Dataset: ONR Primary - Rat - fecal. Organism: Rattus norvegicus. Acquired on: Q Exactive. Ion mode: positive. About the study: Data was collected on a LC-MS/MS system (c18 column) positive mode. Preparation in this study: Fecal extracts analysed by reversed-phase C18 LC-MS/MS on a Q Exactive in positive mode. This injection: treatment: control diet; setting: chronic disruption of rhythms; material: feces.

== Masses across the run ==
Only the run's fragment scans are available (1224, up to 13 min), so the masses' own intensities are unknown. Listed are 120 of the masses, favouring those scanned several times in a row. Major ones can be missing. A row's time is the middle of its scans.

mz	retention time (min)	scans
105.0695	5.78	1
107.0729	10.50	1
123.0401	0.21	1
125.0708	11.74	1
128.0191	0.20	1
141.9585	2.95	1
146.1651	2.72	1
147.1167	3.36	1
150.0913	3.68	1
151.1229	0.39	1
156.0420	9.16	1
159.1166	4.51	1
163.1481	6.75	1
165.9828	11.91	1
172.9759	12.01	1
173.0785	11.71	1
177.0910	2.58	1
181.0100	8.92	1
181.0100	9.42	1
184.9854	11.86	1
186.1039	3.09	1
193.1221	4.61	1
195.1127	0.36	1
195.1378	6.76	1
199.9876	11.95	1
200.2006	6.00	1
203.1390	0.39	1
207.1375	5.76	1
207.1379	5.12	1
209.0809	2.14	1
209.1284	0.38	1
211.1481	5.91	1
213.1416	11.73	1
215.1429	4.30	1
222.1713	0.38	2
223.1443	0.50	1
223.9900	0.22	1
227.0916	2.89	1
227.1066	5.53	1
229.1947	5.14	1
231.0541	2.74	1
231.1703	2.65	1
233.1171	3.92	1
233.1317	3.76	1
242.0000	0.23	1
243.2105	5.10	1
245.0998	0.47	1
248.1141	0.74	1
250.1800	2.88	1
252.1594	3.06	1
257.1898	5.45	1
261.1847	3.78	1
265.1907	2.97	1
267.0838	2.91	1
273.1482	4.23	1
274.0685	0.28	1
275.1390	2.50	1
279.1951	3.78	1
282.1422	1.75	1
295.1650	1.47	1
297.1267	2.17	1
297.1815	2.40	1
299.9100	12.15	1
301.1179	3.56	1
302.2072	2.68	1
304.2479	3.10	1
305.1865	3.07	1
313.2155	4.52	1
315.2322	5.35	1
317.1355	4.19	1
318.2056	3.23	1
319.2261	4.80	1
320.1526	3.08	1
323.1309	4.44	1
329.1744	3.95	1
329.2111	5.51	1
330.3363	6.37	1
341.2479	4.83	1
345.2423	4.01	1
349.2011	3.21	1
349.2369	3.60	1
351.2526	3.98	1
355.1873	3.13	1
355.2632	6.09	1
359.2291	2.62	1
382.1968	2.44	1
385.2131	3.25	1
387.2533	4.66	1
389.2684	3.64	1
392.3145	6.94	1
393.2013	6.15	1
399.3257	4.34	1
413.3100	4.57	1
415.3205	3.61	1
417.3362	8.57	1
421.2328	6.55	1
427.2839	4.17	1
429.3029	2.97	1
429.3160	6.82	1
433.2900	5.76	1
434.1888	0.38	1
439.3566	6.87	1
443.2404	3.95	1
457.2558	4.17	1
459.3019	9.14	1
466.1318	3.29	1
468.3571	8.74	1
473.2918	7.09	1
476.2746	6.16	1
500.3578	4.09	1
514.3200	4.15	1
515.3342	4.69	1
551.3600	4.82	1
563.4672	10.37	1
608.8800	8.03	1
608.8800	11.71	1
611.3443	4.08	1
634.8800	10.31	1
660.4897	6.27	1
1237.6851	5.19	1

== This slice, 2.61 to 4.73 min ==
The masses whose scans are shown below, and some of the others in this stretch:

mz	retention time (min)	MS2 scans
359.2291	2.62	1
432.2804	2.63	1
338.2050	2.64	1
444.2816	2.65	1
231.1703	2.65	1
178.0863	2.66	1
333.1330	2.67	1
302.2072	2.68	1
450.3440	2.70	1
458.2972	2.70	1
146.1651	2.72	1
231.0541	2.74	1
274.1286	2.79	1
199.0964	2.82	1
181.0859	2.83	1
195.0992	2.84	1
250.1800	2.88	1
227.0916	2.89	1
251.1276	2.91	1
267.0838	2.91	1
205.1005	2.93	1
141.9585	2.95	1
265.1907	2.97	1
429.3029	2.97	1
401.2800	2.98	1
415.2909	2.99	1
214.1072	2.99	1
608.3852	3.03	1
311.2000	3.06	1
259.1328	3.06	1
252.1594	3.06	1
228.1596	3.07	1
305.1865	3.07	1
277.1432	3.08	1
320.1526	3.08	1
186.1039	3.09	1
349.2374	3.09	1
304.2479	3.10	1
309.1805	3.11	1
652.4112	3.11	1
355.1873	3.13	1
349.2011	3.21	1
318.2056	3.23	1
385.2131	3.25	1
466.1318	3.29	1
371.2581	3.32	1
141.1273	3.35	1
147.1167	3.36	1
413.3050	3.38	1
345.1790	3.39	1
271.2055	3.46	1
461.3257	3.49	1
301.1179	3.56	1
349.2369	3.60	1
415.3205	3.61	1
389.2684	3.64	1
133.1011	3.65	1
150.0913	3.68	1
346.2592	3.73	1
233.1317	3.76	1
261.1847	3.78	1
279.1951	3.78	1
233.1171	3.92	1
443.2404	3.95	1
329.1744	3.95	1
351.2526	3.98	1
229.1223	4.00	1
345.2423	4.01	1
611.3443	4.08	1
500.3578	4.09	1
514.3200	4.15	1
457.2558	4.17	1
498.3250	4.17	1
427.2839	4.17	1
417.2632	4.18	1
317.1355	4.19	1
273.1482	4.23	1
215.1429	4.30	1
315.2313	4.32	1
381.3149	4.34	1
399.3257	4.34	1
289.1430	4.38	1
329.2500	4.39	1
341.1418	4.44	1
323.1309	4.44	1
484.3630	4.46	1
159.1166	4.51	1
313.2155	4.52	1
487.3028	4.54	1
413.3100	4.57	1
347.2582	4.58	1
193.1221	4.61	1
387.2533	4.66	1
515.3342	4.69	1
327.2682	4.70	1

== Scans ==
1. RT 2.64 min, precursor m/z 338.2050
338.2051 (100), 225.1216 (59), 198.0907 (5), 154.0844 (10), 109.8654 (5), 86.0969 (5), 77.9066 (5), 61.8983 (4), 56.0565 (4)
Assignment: Ion C15H29N3NaO4+, likely [M+Na]+ of C15H29N3O4; structure open.
Peaks: m/z 86.0969 C5H12N+; m/z 154.0844 C6H13NNaO2+; m/z 225.1216 C9H18N2NaO3+; m/z 338.2051 precursor

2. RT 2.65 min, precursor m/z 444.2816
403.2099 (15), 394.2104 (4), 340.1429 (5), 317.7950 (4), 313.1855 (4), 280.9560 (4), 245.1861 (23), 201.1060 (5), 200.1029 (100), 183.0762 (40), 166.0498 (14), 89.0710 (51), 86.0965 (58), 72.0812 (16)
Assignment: Ion C20H38N5O6+, likely [M+H]+ of C20H37N5O6; structure open.
Peaks: m/z 72.0812 C4H10N+; m/z 86.0965 C5H12N+; m/z 89.0710 C3H9N2O+; m/z 166.0498 C8H8NO3+; m/z 183.0762 C8H11N2O3+; m/z 200.1029 C8H14N3O3+; m/z 245.1861 C12H25N2O3+
Possible structures for C20H37N5O6 [M+H]+ (probability): 0.07 CC(C)CC(NC(=O)C(CC(C)C)NC(=O)C(CCC(N)=O)NC(=O)C(C)N)C(=O)O (in silico); 0.03 CCC(C)C(NC(=O)C(CC(C)C)NC(=O)C(CCC(N)=O)NC(=O)C(C)N)C(=O)O (in silico); 0.90 other

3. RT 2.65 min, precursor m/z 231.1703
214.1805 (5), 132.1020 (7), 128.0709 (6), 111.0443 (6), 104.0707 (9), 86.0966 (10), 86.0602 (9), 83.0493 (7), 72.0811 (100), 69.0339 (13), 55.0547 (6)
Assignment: Ion C11H23N2O3+, likely [M+H]+ of C11H22N2O3; structure open. Likely class: Carboxylic acids and derivatives.
Peaks: m/z 55.0547 C4H7+; m/z 69.0339 C4H5O+; m/z 72.0811 C4H10N+; m/z 83.0493 C5H7O+; m/z 86.0602 C4H8NO+; m/z 86.0966 C5H12N+; m/z 104.0707 C4H10NO2+; m/z 111.0443 C6H7O2+; m/z 128.0709 C6H10NO2+; m/z 132.1020 C6H14NO2+
Possible structures for C11H22N2O3 [M+H]+ (probability): 0.08 Valylleucine, CC(C)CC(NC(=O)C(N)C(C)C)C(=O)O; 0.05 ValylIsoleucine, CCC(C)C(NC(=O)C(N)C(C)C)C(=O)O; 0.87 other

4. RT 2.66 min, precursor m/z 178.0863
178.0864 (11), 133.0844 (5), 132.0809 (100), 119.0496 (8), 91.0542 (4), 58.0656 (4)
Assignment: Ion C10H12NO2+, likely [M+H]+ of C10H11NO2; structure open.
Peaks: m/z 58.0656 C3H8N+; m/z 91.0542 C7H7+; m/z 119.0496 C8H7O+; m/z 132.0809 C9H10N+; m/z 178.0864 precursor
Possible structures for C10H11NO2 [M+H]+ (probability): 0.12 1,2,3,4-Tetrahydroisoquinoline-3-carboxylic acid, O=C(O)C1Cc2ccccc2CN1; 0.03 O=C(O)C1NCCc2ccccc21; 0.85 other

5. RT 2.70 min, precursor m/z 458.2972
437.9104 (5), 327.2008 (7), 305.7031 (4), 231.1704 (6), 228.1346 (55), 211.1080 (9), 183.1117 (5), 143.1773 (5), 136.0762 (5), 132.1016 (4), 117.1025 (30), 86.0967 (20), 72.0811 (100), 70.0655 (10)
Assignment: Ion C21H40N5O6+, likely [M+H]+ of C21H39N5O6; structure open.
Peaks: m/z 70.0655 C4H8N+; m/z 72.0811 C4H10N+; m/z 86.0967 C5H12N+; m/z 117.1025 C5H13N2O+; m/z 132.1016 C6H14NO2+; m/z 136.0762 C8H10NO+; m/z 211.1080 C10H15N2O3+; m/z 228.1346 C10H18N3O3+; m/z 231.1704 C11H23N2O3+
Possible structures for C21H39N5O6 [M+H]+ (probability): 0.07 CC(C)CC(NC(=O)C(NC(=O)C(CCC(N)=O)NC(=O)C(N)C(C)C)C(C)C)C(=O)O (in silico); 0.03 CCC(C)C(NC(=O)C(NC(=O)C(CCC(N)=O)NC(=O)C(N)C(C)C)C(C)C)C(=O)O (in silico); 0.90 other

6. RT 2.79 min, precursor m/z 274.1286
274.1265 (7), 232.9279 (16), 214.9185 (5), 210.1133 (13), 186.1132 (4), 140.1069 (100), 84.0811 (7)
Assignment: The ion is C12H20NO6+. This scan alone may not settle the call.
Peaks: m/z 84.0811 C5H10N+; m/z 140.1069 C8H14NO+; m/z 186.1132 C9H16NO3+; m/z 210.1133 C11H16NO3+; m/z 274.1265 precursor

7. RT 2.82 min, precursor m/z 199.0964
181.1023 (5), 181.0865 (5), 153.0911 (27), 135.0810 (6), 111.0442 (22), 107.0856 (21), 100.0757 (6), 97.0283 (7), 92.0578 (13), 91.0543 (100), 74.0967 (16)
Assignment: Ion C10H15O4+, likely [M+H]+ of C10H14O4; structure open.
Peaks: m/z 91.0543 C7H7+; m/z 97.0283 C5H5O2+; m/z 107.0856 C8H11+; m/z 111.0442 C6H7O2+; m/z 135.0810 C9H11O+; m/z 153.0911 C9H13O2+; m/z 181.0865 C10H13O3+

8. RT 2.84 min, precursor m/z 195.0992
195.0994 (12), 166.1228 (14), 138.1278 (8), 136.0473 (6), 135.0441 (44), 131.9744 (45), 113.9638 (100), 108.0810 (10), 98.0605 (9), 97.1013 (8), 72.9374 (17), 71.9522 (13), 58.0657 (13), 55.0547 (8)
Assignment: Ion formula probably C9H16NaO3+. May be an in-source fragment. Some main peaks are unassigned, so the spectrum may be mixed.

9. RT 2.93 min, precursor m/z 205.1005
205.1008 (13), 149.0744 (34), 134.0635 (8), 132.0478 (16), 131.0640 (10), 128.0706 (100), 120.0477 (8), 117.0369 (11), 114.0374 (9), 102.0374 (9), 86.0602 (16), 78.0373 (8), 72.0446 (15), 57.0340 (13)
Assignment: Ion C8H17N2O2S+, likely [M+H]+ of C8H16N2O2S; structure open. Likely class: Carboxylic acids and derivatives.
Peaks: m/z 57.0340 C3H5O+; m/z 72.0446 C3H6NO+; m/z 78.0373 C2H8NS+; m/z 86.0602 C4H8NO+; m/z 102.0374 C4H8NS+; m/z 114.0374 C5H8NS+; m/z 117.0369 C5H9OS+; m/z 120.0477 C4H10NOS+; m/z 128.0706 C6H10NO2+; m/z 131.0640 C5H11N2S+; m/z 132.0478 C5H10NOS+; m/z 134.0635 C5H12NOS+; m/z 149.0744 C5H13N2OS+; m/z 205.1008 precursor
Possible structures for C8H16N2O2S [M+H]+ (probability): 0.10 CCC(=O)NCCC(=O)NCCS (in silico); 0.90 other

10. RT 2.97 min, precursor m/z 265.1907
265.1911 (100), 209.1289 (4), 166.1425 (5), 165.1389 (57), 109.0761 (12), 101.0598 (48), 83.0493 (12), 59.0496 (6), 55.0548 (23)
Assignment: Ion formula probably C15H25N2O2+.
Peaks: m/z 55.0548 C4H7+; m/z 59.0496 C3H7O+; m/z 83.0493 C5H7O+; m/z 101.0598 C5H9O2+; m/z 109.0761 C6H9N2+; m/z 165.1389 C10H17N2+; m/z 209.1289 C11H17N2O2+; m/z 265.1911 precursor

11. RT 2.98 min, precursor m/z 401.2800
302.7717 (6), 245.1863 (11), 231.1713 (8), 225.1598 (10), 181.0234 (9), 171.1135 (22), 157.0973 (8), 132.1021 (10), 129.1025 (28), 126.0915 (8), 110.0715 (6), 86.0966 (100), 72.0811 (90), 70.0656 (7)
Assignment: Ion C24H37N2O3+; neutral C24H36N2O3, RDBE 8; structure open.
Peaks: m/z 70.0656 C4H8N+; m/z 72.0811 C4H10N+; m/z 86.0966 C5H12N+; m/z 126.0915 C7H12NO+; m/z 129.1025 C6H13N2O+; m/z 132.1021 C6H14NO2+; m/z 157.0973 C7H13N2O2+; m/z 171.1135 C8H15N2O2+; m/z 225.1598 C12H21N2O2+; m/z 231.1713 C11H23N2O3+; m/z 245.1863 C12H25N2O3+

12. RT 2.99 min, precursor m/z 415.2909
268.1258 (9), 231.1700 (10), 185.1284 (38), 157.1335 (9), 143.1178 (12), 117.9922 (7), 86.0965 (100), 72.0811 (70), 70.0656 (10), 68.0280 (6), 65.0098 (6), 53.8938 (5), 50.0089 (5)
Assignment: Ion C20H39N4O5+, likely [M+H]+ of C20H38N4O5; structure open. Likely class: Polypeptides.
Peaks: m/z 70.0656 C4H8N+; m/z 72.0811 C4H10N+; m/z 86.0965 C5H12N+; m/z 143.1178 C7H15N2O+; m/z 157.1335 C8H17N2O+; m/z 185.1284 C9H17N2O2+; m/z 231.1700 C11H23N2O3+
Possible structures for C20H38N4O5 [M+H]+ (probability): 0.07 CCC(C)C(NC(=O)C(NC(=O)C(NC(=O)C(C)N)C(C)CC)C(C)C)C(=O)O (in silico); 0.03 CCC(C)C(NC(=O)C(C)N)C(=O)NC(C(=O)NC(CC(C)C)C(=O)O)C(C)C (in silico); 0.90 other

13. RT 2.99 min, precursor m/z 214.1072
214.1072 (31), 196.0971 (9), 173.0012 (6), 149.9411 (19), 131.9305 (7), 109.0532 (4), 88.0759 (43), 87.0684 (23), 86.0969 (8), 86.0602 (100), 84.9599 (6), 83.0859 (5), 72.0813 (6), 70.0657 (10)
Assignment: The ion is C10H16NO4+.
Peaks: m/z 70.0657 C4H8N+; m/z 72.0813 C4H10N+; m/z 83.0859 C6H11+; m/z 86.0602 C4H8NO+; m/z 86.0969 C5H12N+; m/z 88.0759 C4H10NO+; m/z 196.0971 C10H14NO3+; m/z 214.1072 precursor

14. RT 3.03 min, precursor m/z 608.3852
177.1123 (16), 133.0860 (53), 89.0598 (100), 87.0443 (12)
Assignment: Formula C26H54O14, ion [M+NH4]+. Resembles HO-PEG13-OH (OCCOCCOCCOCCOCCOCCOCCOCCOCCOCCOCCOCCOCCO) but not peak for peak; possibly an isomer.
Peaks: m/z 87.0443 C4H7O2+; m/z 89.0598 C4H9O2+; m/z 133.0860 C6H13O3+; m/z 177.1123 C8H17O4+

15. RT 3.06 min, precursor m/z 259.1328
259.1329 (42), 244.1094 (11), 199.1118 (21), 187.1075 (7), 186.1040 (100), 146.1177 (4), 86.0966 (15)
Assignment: Formula only (level 4): ion C16H19O3+; adduct uncertain.
Peaks: m/z 186.1040 C13H14O+•; m/z 199.1118 C14H15O+; m/z 244.1094 C15H16O3+•; m/z 259.1329 precursor

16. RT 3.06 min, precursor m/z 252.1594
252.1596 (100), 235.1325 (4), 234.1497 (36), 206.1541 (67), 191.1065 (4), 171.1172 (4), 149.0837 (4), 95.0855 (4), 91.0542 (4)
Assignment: Ion C14H22NO3+, likely [M+H]+ of C14H21NO3; structure open.
Peaks: m/z 91.0542 C7H7+; m/z 95.0855 C7H11+; m/z 171.1172 C13H15+; m/z 191.1065 C12H15O2+; m/z 206.1541 C13H20NO+; m/z 234.1497 C14H20NO2+; m/z 235.1325 C14H19O3+; m/z 252.1596 precursor
Possible structures for C14H21NO3 [M+H]+ (probability): 0.10 CC(C)CC(NCCc1ccc(O)cc1)C(=O)O; 0.06 8-(5-hydroxy-6-methyl-2-pyridinyl)octanoic acid, Cc1nc(CCCCCCCC(=O)O)ccc1O; 0.05 2-[(2-hydroxy-2-phenylethyl)amino]-4-methylpentanoic acid, CC(C)CC(NCC(O)c1ccccc1)C(=O)O; 0.79 other

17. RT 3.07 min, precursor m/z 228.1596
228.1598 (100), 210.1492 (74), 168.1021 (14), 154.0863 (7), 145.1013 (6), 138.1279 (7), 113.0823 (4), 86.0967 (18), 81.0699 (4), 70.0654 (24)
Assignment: Ion formula probably C12H22NO3+.
Peaks: m/z 70.0654 C4H8N+; m/z 81.0699 C6H9+; m/z 86.0967 C5H12N+; m/z 138.1279 C9H16N+; m/z 145.1013 C11H13+; m/z 154.0863 C8H12NO2+; m/z 168.1021 C9H14NO2+; m/z 210.1492 C12H20NO2+; m/z 228.1598 precursor

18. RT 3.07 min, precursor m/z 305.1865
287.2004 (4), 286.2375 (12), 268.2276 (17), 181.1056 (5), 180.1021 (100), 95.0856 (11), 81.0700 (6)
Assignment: Ion formula probably C17H25N2O3+. This scan alone may not settle the call.
Peaks: m/z 81.0700 C6H9+; m/z 95.0856 C7H11+; m/z 180.1021 C10H14NO2+

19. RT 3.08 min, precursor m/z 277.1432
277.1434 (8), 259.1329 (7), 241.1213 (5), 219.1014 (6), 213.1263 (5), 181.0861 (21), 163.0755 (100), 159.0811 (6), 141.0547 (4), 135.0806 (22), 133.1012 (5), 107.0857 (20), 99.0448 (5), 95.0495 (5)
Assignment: The ion is C16H21O4+.
Peaks: m/z 95.0495 C6H7O+; m/z 99.0448 C5H7O2+; m/z 107.0857 C8H11+; m/z 133.1012 C10H13+; m/z 135.0806 C9H11O+; m/z 141.0547 C7H9O3+; m/z 159.0811 C11H11O+; m/z 163.0755 C10H11O2+; m/z 181.0861 C10H13O3+; m/z 219.1014 C13H15O3+; m/z 259.1329 C16H19O3+; m/z 277.1434 precursor

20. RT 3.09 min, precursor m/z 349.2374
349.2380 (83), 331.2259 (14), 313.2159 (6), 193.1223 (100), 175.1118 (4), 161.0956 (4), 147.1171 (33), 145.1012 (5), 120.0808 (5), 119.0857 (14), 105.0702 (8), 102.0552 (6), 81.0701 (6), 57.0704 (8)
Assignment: The ion is C21H33O4+.
Peaks: m/z 57.0704 C4H9+; m/z 81.0701 C6H9+; m/z 105.0702 C8H9+; m/z 119.0857 C9H11+; m/z 145.1012 C11H13+; m/z 147.1171 C11H15+; m/z 161.0956 C11H13O+; m/z 175.1118 C12H15O+; m/z 193.1223 C12H17O2+; m/z 313.2159 C21H29O2+; m/z 331.2259 C21H31O3+; m/z 349.2380 precursor

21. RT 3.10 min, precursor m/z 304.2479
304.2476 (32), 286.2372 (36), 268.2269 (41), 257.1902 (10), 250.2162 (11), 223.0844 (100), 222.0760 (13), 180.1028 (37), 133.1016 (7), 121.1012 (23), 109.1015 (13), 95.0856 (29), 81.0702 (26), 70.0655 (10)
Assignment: Ion formula probably C16H34NO4+.
Peaks: m/z 70.0655 C4H8N+; m/z 81.0702 C6H9+; m/z 95.0856 C7H11+; m/z 109.1015 C8H13+; m/z 121.1012 C9H13+; m/z 133.1016 C10H13+; m/z 250.2162 C16H28NO+; m/z 268.2269 C16H30NO2+; m/z 286.2372 C16H32NO3+; m/z 304.2476 precursor

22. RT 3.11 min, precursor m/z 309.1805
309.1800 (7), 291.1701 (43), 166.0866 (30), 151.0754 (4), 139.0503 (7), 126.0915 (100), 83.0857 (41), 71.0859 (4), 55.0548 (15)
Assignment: Ion formula probably C16H25N2O4+. This ion alone may not settle the call.
Peaks: m/z 55.0548 C4H7+; m/z 71.0859 C5H11+; m/z 83.0857 C6H11+; m/z 126.0915 C7H12NO+; m/z 139.0503 C6H7N2O2+; m/z 151.0754 C9H11O2+; m/z 166.0866 C9H12NO2+; m/z 291.1701 C16H23N2O3+; m/z 309.1800 precursor

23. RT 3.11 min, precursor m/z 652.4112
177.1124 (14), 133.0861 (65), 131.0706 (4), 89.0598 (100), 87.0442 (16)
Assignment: Formula C28H58O15, ion [M+NH4]+. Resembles HO-PEG14-OH (OCCOCCOCCOCCOCCOCCOCCOCCOCCOCCOCCOCCOCCOCCO) but not peak for peak; possibly an isomer.
Peaks: m/z 87.0442 C4H7O2+; m/z 89.0598 C4H9O2+; m/z 131.0706 C6H11O3+; m/z 133.0861 C6H13O3+; m/z 177.1124 C8H17O4+

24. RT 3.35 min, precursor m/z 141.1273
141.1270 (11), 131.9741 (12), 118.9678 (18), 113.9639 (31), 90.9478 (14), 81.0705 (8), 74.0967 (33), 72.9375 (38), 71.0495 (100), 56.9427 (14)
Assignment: Ion C9H17O+, likely [M+H]+ of C9H16O; structure open.

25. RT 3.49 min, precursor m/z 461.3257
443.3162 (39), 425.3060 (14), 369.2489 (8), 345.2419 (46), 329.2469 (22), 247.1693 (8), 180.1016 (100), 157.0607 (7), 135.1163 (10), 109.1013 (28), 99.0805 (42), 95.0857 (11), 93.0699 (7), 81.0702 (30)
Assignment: The ion is C28H45O5+. Likely class: Steroids and steroid derivatives.
Peaks: m/z 81.0702 C6H9+; m/z 93.0699 C7H9+; m/z 95.0857 C7H11+; m/z 99.0805 C6H11O+; m/z 109.1013 C8H13+; m/z 135.1163 C10H15+; m/z 247.1693 C16H23O2+; m/z 329.2469 C22H33O2+; m/z 345.2419 C22H33O3+; m/z 425.3060 C28H41O3+; m/z 443.3162 C28H43O4+

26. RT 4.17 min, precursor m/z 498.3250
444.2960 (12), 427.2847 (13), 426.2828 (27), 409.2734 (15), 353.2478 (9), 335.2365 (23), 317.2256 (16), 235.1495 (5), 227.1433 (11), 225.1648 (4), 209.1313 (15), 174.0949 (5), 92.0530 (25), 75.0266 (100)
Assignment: Ion C27H48NO5S+, likely [M+H]+ of C27H47NO5S; structure open. Likely class: Steroids and steroid derivatives.
Peaks: m/z 75.0266 C3H7S+; m/z 92.0530 C3H10NS+; m/z 174.0949 C8H16NOS+; m/z 225.1648 C17H21+; m/z 227.1433 C16H19O+; m/z 317.2256 C24H29+; m/z 335.2365 C24H31O+; m/z 353.2478 C24H33O2+; m/z 426.2828 C27H40NOS+
Possible structures for C27H47NO5S [M+H]+ (probability): 0.14 CSCCNC(=O)CCC(C)C1CCC2C3C(O)C(O)C4CC(O)CCC4(C)C3CC(O)C12C (in silico); 0.03 CSCCNC(=O)CCC(C)C1CCC2C3C(O)CC4(O)CC(O)CCC4(C)C3CC(O)C12C (in silico); 0.83 other

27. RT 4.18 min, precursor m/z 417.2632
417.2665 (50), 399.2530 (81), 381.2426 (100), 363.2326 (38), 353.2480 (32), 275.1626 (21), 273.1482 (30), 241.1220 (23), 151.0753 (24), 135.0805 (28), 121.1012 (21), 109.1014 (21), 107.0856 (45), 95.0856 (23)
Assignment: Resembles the [M+H-H2O]+ spectrum of Gitoxigenin (CC12CCC(O)CC1CCC1C2CCC2(C)C(C3=CC(=O)OC3)C(O)CC12O, m/z 373.2373); the precursor differs by +C2H4O. That gives C25H37O5+. The formula is firmer than the structure.
Peaks: m/z 95.0856 C7H11+; m/z 107.0856 C8H11+; m/z 109.1014 C8H13+; m/z 121.1012 C9H13+; m/z 135.0805 C9H11O+; m/z 353.2480 C24H33O2+; m/z 363.2326 C25H31O2+; m/z 381.2426 C25H33O3+; m/z 399.2530 C25H35O4+; m/z 417.2665 precursor

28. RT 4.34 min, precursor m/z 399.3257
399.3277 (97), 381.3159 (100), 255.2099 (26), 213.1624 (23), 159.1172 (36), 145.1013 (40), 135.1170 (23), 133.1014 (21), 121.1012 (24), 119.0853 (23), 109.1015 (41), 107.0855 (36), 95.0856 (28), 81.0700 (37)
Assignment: The ion is C27H43O2+. Likely class: Steroids and steroid derivatives.
Peaks: m/z 81.0700 C6H9+; m/z 95.0856 C7H11+; m/z 107.0855 C8H11+; m/z 109.1015 C8H13+; m/z 119.0853 C9H11+; m/z 121.1012 C9H13+; m/z 133.1014 C10H13+; m/z 135.1170 C10H15+; m/z 145.1013 C11H13+; m/z 159.1172 C12H15+; m/z 381.3159 C27H41O+; m/z 399.3277 precursor

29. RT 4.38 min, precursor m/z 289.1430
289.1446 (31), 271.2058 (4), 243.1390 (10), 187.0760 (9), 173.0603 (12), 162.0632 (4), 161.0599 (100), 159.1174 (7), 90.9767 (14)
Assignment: Ion C17H21O4+, likely [M+H]+ of C17H20O4; structure open.
Peaks: m/z 159.1174 C12H15+; m/z 161.0599 C10H9O2+; m/z 173.0603 C11H9O2+; m/z 187.0760 C12H11O2+; m/z 243.1390 C16H19O2+; m/z 289.1446 precursor
Possible structures for C17H20O4 [M+H]+ (probability): 0.37 CC1(C(=O)O)CCCC2(C)c3ccc(O)cc3C(=O)CC12; 0.63 other

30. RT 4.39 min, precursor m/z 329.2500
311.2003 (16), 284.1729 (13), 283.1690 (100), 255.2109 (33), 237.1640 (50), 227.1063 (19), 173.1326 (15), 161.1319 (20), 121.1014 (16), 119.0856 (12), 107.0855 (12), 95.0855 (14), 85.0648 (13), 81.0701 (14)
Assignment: Low-mass fragments fit 121.1014 C9H13+, 119.0856 C9H11+, 107.0855 C8H11+, 95.0855 C7H11+, 85.0648 C5H9O+, 81.0701 C6H9+. No confident formula. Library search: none.

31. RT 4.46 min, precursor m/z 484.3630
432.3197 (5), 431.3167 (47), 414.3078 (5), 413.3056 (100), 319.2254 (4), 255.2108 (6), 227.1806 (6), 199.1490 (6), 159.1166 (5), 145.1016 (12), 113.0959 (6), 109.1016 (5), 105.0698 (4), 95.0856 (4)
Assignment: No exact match. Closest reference: trihydroxycholestanoic acid, CC(CCCC(C)C1CCC2C3C(O)CC4CC(O)CCC4(C)C3CC(O)C12C)C(=O)O ([M+NH4]+ 468.3684), shifted by +15.9949 (+O). Formula C27H46O6, [M+NH4]+. Suggests an extra oxygen (hydroxylated or oxidized form). Treat the relationship as a lead only.
Peaks: m/z 95.0856 C7H11+; m/z 105.0698 C8H9+; m/z 109.1016 C8H13+; m/z 113.0959 C7H13O+; m/z 145.1016 C11H13+; m/z 159.1166 C12H15+; m/z 199.1490 C15H19+; m/z 227.1806 C17H23+; m/z 255.2108 C19H27+; m/z 413.3056 C27H41O3+; m/z 431.3167 C27H43O4+

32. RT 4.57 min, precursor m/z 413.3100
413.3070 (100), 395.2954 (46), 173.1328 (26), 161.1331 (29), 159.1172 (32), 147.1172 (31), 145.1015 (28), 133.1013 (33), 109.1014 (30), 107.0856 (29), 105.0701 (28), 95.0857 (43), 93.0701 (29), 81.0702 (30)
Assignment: Low-mass fragments fit 173.1328 C13H17+, 161.1331 C12H17+, 159.1172 C12H15+, 147.1172 C11H15+, 145.1015 C11H13+, 133.1013 C10H13+, 109.1014 C8H13+, 107.0856 C8H11+, 105.0701 C8H9+, 95.0857 C7H11+, 93.0701 C7H9+, 81.0702 C6H9+. No confident formula. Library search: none.

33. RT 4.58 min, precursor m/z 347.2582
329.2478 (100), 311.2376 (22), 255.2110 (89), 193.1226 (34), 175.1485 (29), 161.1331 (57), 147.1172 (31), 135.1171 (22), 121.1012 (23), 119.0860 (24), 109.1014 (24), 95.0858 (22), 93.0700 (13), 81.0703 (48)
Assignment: The ion is C22H35O3+. Likely class: Steroids and steroid derivatives.
Peaks: m/z 81.0703 C6H9+; m/z 93.0700 C7H9+; m/z 95.0858 C7H11+; m/z 109.1014 C8H13+; m/z 119.0860 C9H11+; m/z 121.1012 C9H13+; m/z 135.1171 C10H15+; m/z 147.1172 C11H15+; m/z 161.1331 C12H17+; m/z 175.1485 C13H19+; m/z 193.1226 C12H17O2+; m/z 255.2110 C19H27+; m/z 311.2376 C22H31O+; m/z 329.2478 C22H33O2+
Possible structures (probability): 0.13 CC1C(=O)OC2CC3C4CCC5CC(O)CCC5(C)C4CCC3(C)C21 as [M+H]+; 0.06 Dinordeoxycholic acid, CC(C(=O)O)C1CCC2C3CCC4CC(O)CCC4(C)C3CC(O)C12C as [M+H-H2O]+; 0.04 Bis-nor-chenodeoxycholic-acid, CC(C(=O)O)C1CCC2C3C(O)CC4CC(O)CCC4(C)C3CCC12C as [M+H-H2O]+; 0.77 other

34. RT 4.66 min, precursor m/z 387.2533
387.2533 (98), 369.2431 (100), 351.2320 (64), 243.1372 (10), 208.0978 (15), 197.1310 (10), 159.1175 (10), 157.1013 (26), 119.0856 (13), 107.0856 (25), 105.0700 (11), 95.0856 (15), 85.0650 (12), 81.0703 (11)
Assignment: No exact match. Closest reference: Digitoxigenin, CC12CCC(O)CC1CCC1C2CCC2(C)C(C3=CC(=O)OC3)CCC12O ([M+H]+ 375.2530), shifted by +12.0000 (+C). So [M+H]+ of C24H34O4. The formula is firmer than the structure.
Peaks: m/z 81.0703 C6H9+; m/z 95.0856 C7H11+; m/z 105.0700 C8H9+; m/z 107.0856 C8H11+; m/z 119.0856 C9H11+; m/z 157.1013 C12H13+; m/z 159.1175 C12H15+; m/z 351.2320 C24H31O2+; m/z 369.2431 C24H33O3+; m/z 387.2533 precursor

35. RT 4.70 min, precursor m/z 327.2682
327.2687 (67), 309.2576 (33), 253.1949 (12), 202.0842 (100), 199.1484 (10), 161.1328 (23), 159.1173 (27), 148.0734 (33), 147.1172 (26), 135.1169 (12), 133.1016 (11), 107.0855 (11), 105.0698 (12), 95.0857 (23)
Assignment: The ion is C23H35O+. Likely class: Steroids and steroid derivatives.
Peaks: m/z 95.0857 C7H11+; m/z 105.0698 C8H9+; m/z 107.0855 C8H11+; m/z 133.1016 C10H13+; m/z 135.1169 C10H15+; m/z 147.1172 C11H15+; m/z 159.1173 C12H15+; m/z 161.1328 C12H17+; m/z 199.1484 C15H19+; m/z 253.1949 C19H25+; m/z 309.2576 C23H33+; m/z 327.2687 precursor
Possible structures (probability): 0.08 CC(=O)C(C)C1CCC2C3CC=C4CC(O)CCC4(C)C3CCC12C as [M+H-H2O]+; 0.07 C#CC(C)C1CCC2C3CC=C4CC(O)CCC4(C)C3CCC12C as [M+H]+; 0.85 other

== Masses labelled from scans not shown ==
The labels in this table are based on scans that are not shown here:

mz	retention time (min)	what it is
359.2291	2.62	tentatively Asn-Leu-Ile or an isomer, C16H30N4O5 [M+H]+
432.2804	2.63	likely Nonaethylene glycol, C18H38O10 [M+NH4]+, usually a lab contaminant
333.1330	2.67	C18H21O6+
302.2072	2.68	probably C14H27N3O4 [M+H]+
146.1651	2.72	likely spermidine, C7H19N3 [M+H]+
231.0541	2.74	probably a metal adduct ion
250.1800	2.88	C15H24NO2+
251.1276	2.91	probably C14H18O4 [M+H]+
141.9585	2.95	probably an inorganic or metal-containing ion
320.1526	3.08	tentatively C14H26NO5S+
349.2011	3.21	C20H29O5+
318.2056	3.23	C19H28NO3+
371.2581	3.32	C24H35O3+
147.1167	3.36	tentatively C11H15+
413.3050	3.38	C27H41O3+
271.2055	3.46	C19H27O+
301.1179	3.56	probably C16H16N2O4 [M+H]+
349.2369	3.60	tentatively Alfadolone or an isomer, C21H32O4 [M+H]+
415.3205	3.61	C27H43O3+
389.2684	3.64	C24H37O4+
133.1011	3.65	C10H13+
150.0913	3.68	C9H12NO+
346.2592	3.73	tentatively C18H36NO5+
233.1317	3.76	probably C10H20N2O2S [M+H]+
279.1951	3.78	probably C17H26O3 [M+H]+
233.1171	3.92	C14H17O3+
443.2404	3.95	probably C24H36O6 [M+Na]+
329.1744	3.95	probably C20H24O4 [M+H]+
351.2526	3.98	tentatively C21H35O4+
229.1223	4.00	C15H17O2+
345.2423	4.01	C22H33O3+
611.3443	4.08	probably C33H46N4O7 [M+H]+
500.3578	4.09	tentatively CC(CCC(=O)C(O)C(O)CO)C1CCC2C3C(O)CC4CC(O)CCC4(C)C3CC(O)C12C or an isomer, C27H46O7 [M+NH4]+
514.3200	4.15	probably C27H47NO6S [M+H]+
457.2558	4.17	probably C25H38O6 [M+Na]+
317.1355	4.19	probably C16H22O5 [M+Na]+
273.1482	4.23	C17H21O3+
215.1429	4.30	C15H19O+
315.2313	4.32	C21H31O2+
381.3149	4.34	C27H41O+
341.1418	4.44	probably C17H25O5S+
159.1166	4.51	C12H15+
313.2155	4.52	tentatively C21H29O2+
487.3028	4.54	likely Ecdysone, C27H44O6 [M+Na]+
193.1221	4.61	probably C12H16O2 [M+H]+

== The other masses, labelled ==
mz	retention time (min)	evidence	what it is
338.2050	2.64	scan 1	probably C15H29N3O4 [M+Na]+
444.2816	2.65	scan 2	probably C20H37N5O6 [M+H]+
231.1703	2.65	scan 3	probably C11H22N2O3 [M+H]+
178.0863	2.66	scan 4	probably C10H11NO2 [M+H]+
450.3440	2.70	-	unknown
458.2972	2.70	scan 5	probably C21H39N5O6 [M+H]+
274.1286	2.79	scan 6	probably C12H20NO6+
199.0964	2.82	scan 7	probably C10H14O4 [M+H]+
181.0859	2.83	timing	probably [M+H-H2O]+ of the molecule that gives 199.0964 (C10H14O4)
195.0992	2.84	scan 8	tentatively C9H16NaO3+ (the spectrum may be mixed)
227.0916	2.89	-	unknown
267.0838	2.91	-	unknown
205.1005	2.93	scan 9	probably C8H16N2O2S [M+H]+
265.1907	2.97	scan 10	tentatively C15H25N2O2+
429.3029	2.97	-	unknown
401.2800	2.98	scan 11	C24H37N2O3+
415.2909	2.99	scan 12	probably C20H38N4O5 [M+H]+
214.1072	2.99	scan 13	C10H16NO4+
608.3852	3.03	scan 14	tentatively HO-PEG13-OH or an isomer, C26H54O14 [M+NH4]+, usually a lab contaminant
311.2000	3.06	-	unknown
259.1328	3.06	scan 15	C16H19O3+
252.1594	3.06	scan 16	probably C14H21NO3 [M+H]+
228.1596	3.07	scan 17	tentatively C12H22NO3+
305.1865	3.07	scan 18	tentatively C17H25N2O3+
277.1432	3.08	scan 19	C16H21O4+
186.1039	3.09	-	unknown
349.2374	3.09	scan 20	C21H33O4+
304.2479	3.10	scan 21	tentatively C16H34NO4+
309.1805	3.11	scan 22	tentatively C16H25N2O4+
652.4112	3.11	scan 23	tentatively HO-PEG14-OH or an isomer, C28H58O15 [M+NH4]+, usually a lab contaminant
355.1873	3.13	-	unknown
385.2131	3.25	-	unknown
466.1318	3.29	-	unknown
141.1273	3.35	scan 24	probably C9H16O [M+H]+
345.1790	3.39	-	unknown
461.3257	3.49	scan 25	C28H45O5+
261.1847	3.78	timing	probably [M+H-H2O]+ of the molecule that gives 279.1951 (C17H26O3)
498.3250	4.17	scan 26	probably C27H47NO5S [M+H]+
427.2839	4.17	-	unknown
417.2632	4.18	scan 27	C25H37O5+
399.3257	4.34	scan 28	C27H43O2+
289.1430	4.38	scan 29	probably C17H20O4 [M+H]+
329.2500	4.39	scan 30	unknown
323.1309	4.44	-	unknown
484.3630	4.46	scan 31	probably C27H46O6 [M+NH4]+
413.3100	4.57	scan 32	unknown
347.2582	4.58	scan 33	C22H35O3+
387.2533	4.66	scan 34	probably C24H34O4 [M+H]+
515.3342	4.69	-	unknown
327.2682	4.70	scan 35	C23H35O+

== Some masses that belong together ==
- At 2.82 min, 2 masses probably come from one molecule, C10H14O4: 199.0964 [M+H]+ and 181.0859 [M+H-H2O]+.
- At 3.78 min, 2 masses probably come from one molecule, C17H26O3: 279.1951 [M+H]+ and 261.1847 [M+H-H2O]+.